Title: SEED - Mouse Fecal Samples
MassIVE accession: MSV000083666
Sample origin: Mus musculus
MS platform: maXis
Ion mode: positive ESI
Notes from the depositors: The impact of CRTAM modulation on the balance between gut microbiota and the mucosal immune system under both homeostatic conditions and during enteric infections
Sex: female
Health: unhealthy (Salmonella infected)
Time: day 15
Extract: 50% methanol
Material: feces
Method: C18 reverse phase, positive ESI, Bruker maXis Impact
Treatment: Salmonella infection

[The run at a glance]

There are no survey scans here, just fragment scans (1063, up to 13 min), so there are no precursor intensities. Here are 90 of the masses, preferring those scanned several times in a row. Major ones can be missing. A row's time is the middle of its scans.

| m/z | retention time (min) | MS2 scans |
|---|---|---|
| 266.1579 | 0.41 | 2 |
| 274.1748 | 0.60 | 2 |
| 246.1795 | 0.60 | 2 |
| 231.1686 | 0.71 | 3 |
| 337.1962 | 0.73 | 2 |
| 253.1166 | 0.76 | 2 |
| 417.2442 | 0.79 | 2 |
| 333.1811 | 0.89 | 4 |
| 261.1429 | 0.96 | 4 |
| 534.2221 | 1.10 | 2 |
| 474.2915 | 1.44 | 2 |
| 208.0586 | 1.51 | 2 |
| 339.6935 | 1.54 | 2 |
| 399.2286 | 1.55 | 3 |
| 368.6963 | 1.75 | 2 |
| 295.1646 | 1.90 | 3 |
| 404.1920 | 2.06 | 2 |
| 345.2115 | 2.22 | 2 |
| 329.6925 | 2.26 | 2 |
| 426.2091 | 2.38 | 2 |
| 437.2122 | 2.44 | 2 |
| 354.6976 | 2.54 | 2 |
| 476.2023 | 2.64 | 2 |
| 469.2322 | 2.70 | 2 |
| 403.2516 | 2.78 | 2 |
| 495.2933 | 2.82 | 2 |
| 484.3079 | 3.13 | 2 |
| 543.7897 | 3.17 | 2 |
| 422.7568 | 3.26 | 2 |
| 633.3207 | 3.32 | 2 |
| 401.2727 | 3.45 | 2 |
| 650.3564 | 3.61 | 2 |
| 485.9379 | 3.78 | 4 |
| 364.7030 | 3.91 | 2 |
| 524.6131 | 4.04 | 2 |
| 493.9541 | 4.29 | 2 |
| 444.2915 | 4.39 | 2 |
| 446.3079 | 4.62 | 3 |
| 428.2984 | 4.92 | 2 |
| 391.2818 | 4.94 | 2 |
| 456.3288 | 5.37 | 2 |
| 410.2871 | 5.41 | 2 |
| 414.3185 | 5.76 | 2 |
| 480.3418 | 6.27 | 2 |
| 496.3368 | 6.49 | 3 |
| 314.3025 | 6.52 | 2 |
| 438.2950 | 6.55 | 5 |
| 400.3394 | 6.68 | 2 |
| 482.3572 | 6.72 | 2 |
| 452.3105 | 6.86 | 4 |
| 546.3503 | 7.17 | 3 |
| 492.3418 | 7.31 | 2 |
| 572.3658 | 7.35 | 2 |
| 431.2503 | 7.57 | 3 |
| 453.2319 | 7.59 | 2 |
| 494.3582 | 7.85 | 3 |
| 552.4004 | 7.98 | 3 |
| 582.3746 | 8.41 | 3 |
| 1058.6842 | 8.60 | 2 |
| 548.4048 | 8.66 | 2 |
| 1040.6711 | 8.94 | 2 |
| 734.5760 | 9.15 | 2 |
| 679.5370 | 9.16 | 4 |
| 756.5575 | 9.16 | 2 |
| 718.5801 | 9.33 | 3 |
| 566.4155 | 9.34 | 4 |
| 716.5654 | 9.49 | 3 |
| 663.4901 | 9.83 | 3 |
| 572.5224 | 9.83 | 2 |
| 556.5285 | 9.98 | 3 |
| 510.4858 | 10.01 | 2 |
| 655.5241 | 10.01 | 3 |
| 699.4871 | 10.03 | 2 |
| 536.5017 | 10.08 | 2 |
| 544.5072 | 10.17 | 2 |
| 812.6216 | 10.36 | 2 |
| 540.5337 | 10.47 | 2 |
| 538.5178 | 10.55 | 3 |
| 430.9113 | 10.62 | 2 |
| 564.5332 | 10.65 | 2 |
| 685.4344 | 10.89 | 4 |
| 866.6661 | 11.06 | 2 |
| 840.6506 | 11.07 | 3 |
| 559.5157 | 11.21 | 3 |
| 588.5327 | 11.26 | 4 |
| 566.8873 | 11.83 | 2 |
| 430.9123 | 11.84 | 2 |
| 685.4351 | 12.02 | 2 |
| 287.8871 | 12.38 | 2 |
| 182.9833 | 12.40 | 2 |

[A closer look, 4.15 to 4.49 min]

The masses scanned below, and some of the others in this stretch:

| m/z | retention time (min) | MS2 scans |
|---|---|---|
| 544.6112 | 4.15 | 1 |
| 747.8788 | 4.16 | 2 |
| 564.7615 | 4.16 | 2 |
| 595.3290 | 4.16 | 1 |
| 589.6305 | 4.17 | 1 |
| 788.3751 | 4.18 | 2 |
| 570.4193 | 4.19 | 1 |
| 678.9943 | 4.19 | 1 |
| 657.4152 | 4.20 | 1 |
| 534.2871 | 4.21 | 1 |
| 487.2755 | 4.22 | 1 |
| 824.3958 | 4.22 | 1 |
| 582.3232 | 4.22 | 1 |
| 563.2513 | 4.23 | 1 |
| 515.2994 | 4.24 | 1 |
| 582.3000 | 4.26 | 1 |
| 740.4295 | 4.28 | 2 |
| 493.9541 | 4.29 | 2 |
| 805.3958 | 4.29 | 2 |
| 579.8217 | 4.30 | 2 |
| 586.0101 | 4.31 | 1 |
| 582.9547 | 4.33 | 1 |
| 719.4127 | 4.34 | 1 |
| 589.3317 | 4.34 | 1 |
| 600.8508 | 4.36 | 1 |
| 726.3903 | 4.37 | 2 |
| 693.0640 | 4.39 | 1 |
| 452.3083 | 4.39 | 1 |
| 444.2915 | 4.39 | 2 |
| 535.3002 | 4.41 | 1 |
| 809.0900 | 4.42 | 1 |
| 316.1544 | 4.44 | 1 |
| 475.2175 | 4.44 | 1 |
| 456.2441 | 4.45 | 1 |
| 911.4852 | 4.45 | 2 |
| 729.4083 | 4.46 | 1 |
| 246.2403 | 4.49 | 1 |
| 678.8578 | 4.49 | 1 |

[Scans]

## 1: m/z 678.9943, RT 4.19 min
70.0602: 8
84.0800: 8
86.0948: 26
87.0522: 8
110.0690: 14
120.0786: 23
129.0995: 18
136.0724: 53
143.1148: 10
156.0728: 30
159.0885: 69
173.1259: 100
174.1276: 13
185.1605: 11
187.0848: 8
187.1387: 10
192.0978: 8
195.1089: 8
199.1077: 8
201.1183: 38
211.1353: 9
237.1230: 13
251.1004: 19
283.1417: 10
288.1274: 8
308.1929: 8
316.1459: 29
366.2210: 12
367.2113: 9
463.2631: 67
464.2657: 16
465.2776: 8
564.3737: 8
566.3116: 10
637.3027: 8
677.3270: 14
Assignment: Fragments with one fitting formula: 86.0948 C5H12N+, 84.0800 C5H10N+. Commonly read as 86.0948 (leucine or isoleucine immonium), though other structures fit. No formula scored well. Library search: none.

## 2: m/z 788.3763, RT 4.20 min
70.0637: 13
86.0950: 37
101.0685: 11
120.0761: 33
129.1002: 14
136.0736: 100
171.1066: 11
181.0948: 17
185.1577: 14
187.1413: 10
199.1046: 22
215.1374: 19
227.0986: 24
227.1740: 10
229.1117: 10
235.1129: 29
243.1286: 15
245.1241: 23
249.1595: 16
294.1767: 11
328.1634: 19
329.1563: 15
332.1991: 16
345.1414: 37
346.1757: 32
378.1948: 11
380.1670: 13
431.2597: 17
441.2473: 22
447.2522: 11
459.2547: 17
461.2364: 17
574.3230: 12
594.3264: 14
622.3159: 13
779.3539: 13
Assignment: Fragments with one fitting formula: 101.0685 C4H9N2O+, 86.0950 C5H12N+, 70.0637 C4H8N+. Commonly read as 86.0950 (leucine or isoleucine immonium), though other structures fit. No formula scored well. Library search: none.

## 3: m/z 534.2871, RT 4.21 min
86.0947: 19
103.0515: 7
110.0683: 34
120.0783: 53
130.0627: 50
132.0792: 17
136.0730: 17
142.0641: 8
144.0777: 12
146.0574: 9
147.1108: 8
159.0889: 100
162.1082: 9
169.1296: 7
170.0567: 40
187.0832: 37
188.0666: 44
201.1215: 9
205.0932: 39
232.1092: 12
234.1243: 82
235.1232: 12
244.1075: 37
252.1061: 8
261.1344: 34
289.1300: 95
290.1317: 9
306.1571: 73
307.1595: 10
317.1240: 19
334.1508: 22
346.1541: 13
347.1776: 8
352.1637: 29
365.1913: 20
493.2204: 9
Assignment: Best ion formula, uncertain: C26H40N5O7+. This spectrum alone may not be enough to confirm it. Confidence 0.52.
Annotated peaks: 86.0947: C5H12N+; 130.0627: C9H8N+; 132.0792: C9H10N+; 142.0641: C10H8N+; 147.1108: C6H15N2O2+; 159.0889: C10H11N2+; 201.1215: C9H17N2O3+; 232.1092: C17H14N+; 235.1232: C16H15N2+; 306.1571: C14H20N5O3+; 317.1240: C15H17N4O4+; 334.1508: C15H20N5O4+; 347.1776: C15H27N2O7+; 365.1913: C20H29O6+

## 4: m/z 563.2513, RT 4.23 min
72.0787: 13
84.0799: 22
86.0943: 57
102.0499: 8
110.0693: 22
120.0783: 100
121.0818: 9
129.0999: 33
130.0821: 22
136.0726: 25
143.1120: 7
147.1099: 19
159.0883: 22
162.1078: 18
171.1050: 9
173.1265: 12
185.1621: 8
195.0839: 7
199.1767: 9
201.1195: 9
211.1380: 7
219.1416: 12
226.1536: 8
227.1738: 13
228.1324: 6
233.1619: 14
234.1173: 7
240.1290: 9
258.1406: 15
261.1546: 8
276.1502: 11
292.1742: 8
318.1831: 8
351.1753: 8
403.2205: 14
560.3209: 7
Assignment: Fragments with one fitting formula: 147.1099 C6H15N2O2+, 86.0943 C5H12N+, 84.0799 C5H10N+, 72.0787 C4H10N+. Commonly read as 86.0943 (leucine or isoleucine immonium), 84.0799 (lysine or pipecolate immonium), though other structures fit. No formula scored well. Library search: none.

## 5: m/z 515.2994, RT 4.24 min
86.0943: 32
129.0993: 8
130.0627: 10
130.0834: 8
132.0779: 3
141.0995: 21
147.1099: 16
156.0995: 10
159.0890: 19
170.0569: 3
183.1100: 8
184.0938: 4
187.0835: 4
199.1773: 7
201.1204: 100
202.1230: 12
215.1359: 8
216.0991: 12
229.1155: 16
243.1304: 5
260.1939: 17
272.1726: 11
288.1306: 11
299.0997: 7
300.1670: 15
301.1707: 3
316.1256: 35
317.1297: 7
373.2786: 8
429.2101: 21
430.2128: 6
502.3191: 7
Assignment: Fragments with one fitting formula: 147.1099 C6H15N2O2+, 86.0943 C5H12N+. Commonly read as 86.0943 (leucine or isoleucine immonium), though other structures fit. No formula scored well. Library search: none.

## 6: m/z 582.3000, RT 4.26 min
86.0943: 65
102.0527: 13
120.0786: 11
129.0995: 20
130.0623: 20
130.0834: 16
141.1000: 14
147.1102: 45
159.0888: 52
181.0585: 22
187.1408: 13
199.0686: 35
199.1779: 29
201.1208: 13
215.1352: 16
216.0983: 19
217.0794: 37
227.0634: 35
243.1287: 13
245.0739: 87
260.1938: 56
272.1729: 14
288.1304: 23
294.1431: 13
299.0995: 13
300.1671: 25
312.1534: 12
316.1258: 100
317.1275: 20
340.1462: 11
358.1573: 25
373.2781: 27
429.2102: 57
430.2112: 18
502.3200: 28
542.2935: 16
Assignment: Fragments with one fitting formula: 147.1102 C6H15N2O2+, 102.0527 C4H8NO2+, 86.0943 C5H12N+. Commonly read as 86.0943 (leucine or isoleucine immonium), though other structures fit. No formula scored well. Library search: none.

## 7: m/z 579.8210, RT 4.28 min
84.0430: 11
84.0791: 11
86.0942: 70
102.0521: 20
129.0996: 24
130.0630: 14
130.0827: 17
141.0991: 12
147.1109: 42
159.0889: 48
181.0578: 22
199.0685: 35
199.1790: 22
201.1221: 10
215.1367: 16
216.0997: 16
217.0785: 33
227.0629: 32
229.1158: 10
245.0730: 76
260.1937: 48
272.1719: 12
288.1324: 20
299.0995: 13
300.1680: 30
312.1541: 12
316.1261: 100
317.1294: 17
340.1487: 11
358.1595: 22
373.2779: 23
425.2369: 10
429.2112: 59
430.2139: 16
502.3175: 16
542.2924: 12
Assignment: Fragments with one fitting formula: 86.0942 C5H12N+, 84.0791 C5H10N+. Commonly read as 86.0942 (leucine or isoleucine immonium), though other structures fit. No formula scored well. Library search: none.

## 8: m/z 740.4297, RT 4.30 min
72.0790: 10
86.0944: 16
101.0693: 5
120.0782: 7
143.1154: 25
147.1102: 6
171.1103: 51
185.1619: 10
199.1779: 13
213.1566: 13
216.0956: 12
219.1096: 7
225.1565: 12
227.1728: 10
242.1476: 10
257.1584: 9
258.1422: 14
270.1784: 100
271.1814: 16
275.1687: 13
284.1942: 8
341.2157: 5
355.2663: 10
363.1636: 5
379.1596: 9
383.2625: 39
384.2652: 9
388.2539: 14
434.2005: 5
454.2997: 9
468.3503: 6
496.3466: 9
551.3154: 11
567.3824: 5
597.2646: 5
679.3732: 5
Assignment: Fragments with one fitting formula: 147.1102 C6H15N2O2+, 101.0693 C4H9N2O+, 86.0944 C5H12N+, 72.0790 C4H10N+. Commonly read as 86.0944 (leucine or isoleucine immonium), though other structures fit. No formula scored well. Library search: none.

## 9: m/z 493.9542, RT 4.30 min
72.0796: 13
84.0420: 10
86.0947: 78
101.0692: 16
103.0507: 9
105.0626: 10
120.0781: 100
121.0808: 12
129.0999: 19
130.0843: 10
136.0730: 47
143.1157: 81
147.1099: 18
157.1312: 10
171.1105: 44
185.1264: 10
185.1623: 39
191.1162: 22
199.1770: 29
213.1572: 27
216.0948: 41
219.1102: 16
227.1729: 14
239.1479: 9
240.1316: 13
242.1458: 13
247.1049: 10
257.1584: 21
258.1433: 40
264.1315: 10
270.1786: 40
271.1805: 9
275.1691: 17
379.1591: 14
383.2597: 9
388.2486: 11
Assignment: Fragments with one fitting formula: 147.1099 C6H15N2O2+, 101.0692 C4H9N2O+, 86.0947 C5H12N+, 72.0796 C4H10N+. Commonly read as 86.0947 (leucine or isoleucine immonium), though other structures fit. No formula scored well. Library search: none.

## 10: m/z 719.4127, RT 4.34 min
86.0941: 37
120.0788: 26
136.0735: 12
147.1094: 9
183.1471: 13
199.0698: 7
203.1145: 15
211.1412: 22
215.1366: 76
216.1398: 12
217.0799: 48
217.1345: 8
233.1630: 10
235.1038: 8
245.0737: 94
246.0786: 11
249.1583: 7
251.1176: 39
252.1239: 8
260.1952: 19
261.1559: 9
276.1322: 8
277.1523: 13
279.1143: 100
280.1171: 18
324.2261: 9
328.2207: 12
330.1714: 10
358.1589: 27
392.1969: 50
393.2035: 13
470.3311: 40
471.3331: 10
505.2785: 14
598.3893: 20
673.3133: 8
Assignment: Best ion formula, uncertain: C36H59N6O7S+. Confidence 0.56.
Annotated peaks: 86.0941: C5H12N+; 183.1471: C10H19N2O+; 211.1412: C11H19N2O2+; 215.1366: C10H19N2O3+; 217.1345: C10H21N2OS+; 233.1630: C14H21N2O+; 260.1952: C12H26N3O3+; 276.1322: C14H18N3O3+; 277.1523: C15H21N2O3+

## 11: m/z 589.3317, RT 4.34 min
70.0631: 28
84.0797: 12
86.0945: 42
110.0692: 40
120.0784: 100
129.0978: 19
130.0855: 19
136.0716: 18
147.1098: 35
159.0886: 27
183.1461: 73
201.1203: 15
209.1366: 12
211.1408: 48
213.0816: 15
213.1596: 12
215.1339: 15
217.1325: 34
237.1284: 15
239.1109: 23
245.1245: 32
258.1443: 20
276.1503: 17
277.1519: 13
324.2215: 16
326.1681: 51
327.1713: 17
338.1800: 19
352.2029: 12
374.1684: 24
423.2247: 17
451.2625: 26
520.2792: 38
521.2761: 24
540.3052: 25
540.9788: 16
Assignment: Fragments with one fitting formula: 147.1098 C6H15N2O2+, 86.0945 C5H12N+, 84.0797 C5H10N+, 70.0631 C4H8N+. Commonly read as 86.0945 (leucine or isoleucine immonium), 70.0631 (proline immonium), though other structures fit. No formula scored well. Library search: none.

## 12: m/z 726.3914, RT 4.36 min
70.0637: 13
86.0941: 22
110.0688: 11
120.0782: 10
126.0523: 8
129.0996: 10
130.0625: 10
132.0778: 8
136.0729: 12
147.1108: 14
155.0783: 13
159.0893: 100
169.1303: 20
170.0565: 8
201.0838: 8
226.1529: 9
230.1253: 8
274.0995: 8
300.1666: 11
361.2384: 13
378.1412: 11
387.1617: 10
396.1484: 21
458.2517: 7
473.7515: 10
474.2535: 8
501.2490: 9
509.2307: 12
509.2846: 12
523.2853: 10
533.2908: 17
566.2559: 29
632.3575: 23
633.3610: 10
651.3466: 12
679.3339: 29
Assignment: Fragments with one fitting formula: 86.0941 C5H12N+, 70.0637 C4H8N+. Commonly read as 86.0941 (leucine or isoleucine immonium), though other structures fit. No formula scored well. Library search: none.

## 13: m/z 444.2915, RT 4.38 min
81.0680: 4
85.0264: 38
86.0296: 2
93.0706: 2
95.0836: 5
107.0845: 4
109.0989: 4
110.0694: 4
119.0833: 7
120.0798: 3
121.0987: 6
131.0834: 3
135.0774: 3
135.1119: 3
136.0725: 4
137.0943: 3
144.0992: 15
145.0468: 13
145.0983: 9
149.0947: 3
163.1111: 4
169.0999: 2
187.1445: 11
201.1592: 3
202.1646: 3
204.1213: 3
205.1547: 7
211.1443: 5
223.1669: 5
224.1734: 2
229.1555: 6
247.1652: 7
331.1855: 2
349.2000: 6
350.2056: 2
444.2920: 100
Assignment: C23H42NO7+; most likely C23H41NO7 as [M+H]+. No structure assigned. Confidence 0.92.
Annotated peaks: 81.0680: C6H9+; 85.0264: C4H5O2+; 93.0706: C7H9+; 95.0836: C7H11+; 107.0845: C8H11+; 109.0989: C8H13+; 119.0833: C9H11+; 121.0987: C9H13+; 131.0834: C10H11+; 137.0943: C9H13O+; 144.0992: C7H14NO2+; 145.0468: C6H9O4+; 145.0983: C11H13+; 149.0947: C10H13O+; 163.1111: C11H15O+; 169.0999: C13H13+; 187.1445: C14H19+; 204.1213: C9H18NO4+; 205.1547: C14H21O+; 211.1443: C16H19+; 223.1669: C14H23O2+; 229.1555: C16H21O+; 331.1855: C20H27O4+; 349.2000: C20H29O5+; 444.2920: C23H42NO7+ precursor

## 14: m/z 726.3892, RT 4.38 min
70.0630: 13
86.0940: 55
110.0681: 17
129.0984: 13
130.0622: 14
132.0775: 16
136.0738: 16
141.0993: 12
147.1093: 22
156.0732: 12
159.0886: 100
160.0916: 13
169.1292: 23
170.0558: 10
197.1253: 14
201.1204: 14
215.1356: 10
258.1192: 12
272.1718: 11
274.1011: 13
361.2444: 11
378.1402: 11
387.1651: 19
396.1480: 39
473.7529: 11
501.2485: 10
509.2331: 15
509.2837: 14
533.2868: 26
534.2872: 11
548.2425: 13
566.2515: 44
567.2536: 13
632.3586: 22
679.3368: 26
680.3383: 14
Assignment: Fragments with one fitting formula: 86.0940 C5H12N+, 70.0630 C4H8N+. Commonly read as 86.0940 (leucine or isoleucine immonium), though other structures fit. No formula scored well. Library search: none.

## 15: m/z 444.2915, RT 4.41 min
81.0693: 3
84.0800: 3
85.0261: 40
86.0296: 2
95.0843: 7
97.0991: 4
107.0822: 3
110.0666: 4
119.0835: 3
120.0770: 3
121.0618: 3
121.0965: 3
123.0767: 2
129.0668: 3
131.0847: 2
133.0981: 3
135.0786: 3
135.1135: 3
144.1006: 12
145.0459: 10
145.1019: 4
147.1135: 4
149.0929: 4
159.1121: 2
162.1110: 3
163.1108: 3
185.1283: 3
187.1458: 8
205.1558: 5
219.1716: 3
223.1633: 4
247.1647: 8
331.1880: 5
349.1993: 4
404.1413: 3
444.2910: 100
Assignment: C23H42NO7+; most likely C23H41NO7 as [M+H]+. No structure assigned. Confidence 0.92.
Annotated peaks: 81.0693: C6H9+; 84.0800: C5H10N+; 85.0261: C4H5O2+; 95.0843: C7H11+; 97.0991: C7H13+; 119.0835: C9H11+; 131.0847: C10H11+; 135.0786: C9H11O+; 144.1006: C7H14NO2+; 162.1110: C7H16NO3+; 163.1108: C11H15O+; 187.1458: C14H19+; 205.1558: C14H21O+; 219.1716: C15H23O+; 331.1880: C20H27O4+; 349.1993: C20H29O5+; 444.2910: C23H42NO7+ precursor

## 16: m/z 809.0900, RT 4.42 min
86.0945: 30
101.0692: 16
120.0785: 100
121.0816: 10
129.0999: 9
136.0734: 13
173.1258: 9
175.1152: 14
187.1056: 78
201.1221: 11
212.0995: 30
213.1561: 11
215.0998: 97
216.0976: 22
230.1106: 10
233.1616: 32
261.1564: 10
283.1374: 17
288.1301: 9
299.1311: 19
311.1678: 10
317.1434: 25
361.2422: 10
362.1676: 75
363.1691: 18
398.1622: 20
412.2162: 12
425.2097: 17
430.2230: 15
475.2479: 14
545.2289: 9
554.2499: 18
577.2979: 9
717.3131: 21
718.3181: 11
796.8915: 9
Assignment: Fragments with one fitting formula: 101.0692 C4H9N2O+, 86.0945 C5H12N+. Commonly read as 86.0945 (leucine or isoleucine immonium), though other structures fit. No formula scored well. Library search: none.

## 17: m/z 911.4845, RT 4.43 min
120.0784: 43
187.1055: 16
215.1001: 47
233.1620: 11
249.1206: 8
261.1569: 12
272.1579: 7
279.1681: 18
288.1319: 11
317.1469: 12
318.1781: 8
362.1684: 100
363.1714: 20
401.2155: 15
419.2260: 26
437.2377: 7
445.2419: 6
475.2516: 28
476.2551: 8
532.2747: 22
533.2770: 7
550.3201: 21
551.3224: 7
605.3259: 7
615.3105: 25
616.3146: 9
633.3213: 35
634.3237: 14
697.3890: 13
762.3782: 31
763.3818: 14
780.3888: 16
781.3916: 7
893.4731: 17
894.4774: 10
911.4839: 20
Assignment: C45H67N8O12+; most likely C45H66N8O12 as [M+H]+. No structure assigned. Confidence 0.73.
Annotated peaks: 233.1620: C14H21N2O+; 288.1319: C15H18N3O3+; 893.4731: C45H65N8O11+; 911.4839: C45H67N8O12+ precursor

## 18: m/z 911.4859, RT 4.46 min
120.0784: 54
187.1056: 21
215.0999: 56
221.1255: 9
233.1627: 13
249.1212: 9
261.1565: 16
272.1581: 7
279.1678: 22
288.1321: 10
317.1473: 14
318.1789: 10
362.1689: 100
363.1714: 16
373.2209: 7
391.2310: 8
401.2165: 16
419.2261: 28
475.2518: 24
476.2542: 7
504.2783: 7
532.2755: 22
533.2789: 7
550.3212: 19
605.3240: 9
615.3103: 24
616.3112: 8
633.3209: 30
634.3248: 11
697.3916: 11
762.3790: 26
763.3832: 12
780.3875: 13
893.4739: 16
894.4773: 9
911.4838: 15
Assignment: C45H67N8O12+; most likely C45H66N8O12 as [M+H]+. No structure assigned. Confidence 0.73.
Annotated peaks: 233.1627: C14H21N2O+; 288.1321: C15H18N3O3+; 318.1789: C17H24N3O3+; 893.4739: C45H65N8O11+; 911.4838: C45H67N8O12+ precursor

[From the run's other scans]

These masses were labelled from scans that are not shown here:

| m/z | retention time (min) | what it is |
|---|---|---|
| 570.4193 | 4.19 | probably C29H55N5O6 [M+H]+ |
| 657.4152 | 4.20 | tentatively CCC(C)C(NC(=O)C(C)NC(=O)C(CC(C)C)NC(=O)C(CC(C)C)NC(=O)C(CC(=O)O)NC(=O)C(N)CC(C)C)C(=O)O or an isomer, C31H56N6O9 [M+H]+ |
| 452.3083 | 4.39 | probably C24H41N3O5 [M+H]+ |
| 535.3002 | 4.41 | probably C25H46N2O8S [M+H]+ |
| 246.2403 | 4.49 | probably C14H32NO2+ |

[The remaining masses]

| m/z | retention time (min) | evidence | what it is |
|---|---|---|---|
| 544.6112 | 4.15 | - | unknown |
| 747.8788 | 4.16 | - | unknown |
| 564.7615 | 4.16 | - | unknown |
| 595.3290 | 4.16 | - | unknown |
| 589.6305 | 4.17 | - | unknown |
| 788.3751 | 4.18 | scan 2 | unknown |
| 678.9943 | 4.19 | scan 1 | unknown |
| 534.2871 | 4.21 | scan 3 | tentatively C26H40N5O7+ |
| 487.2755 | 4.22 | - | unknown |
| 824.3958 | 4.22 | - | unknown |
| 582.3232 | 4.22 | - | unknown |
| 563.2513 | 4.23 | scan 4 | unknown |
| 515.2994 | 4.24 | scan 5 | unknown |
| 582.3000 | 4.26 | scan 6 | unknown |
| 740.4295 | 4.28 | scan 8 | unknown |
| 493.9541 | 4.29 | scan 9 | unknown |
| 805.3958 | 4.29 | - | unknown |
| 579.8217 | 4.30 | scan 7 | unknown |
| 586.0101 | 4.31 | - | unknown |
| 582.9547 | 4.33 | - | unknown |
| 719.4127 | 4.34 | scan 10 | tentatively C36H59N6O7S+ |
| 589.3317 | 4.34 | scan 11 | unknown |
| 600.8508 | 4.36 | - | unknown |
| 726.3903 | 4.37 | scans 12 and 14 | unknown |
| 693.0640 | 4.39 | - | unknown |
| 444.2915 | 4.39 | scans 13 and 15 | probably C23H41NO7 [M+H]+ |
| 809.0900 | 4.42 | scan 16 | unknown |
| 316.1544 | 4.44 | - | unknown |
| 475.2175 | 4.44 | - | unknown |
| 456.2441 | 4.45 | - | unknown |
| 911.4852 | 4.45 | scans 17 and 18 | probably C45H66N8O12 [M+H]+ |
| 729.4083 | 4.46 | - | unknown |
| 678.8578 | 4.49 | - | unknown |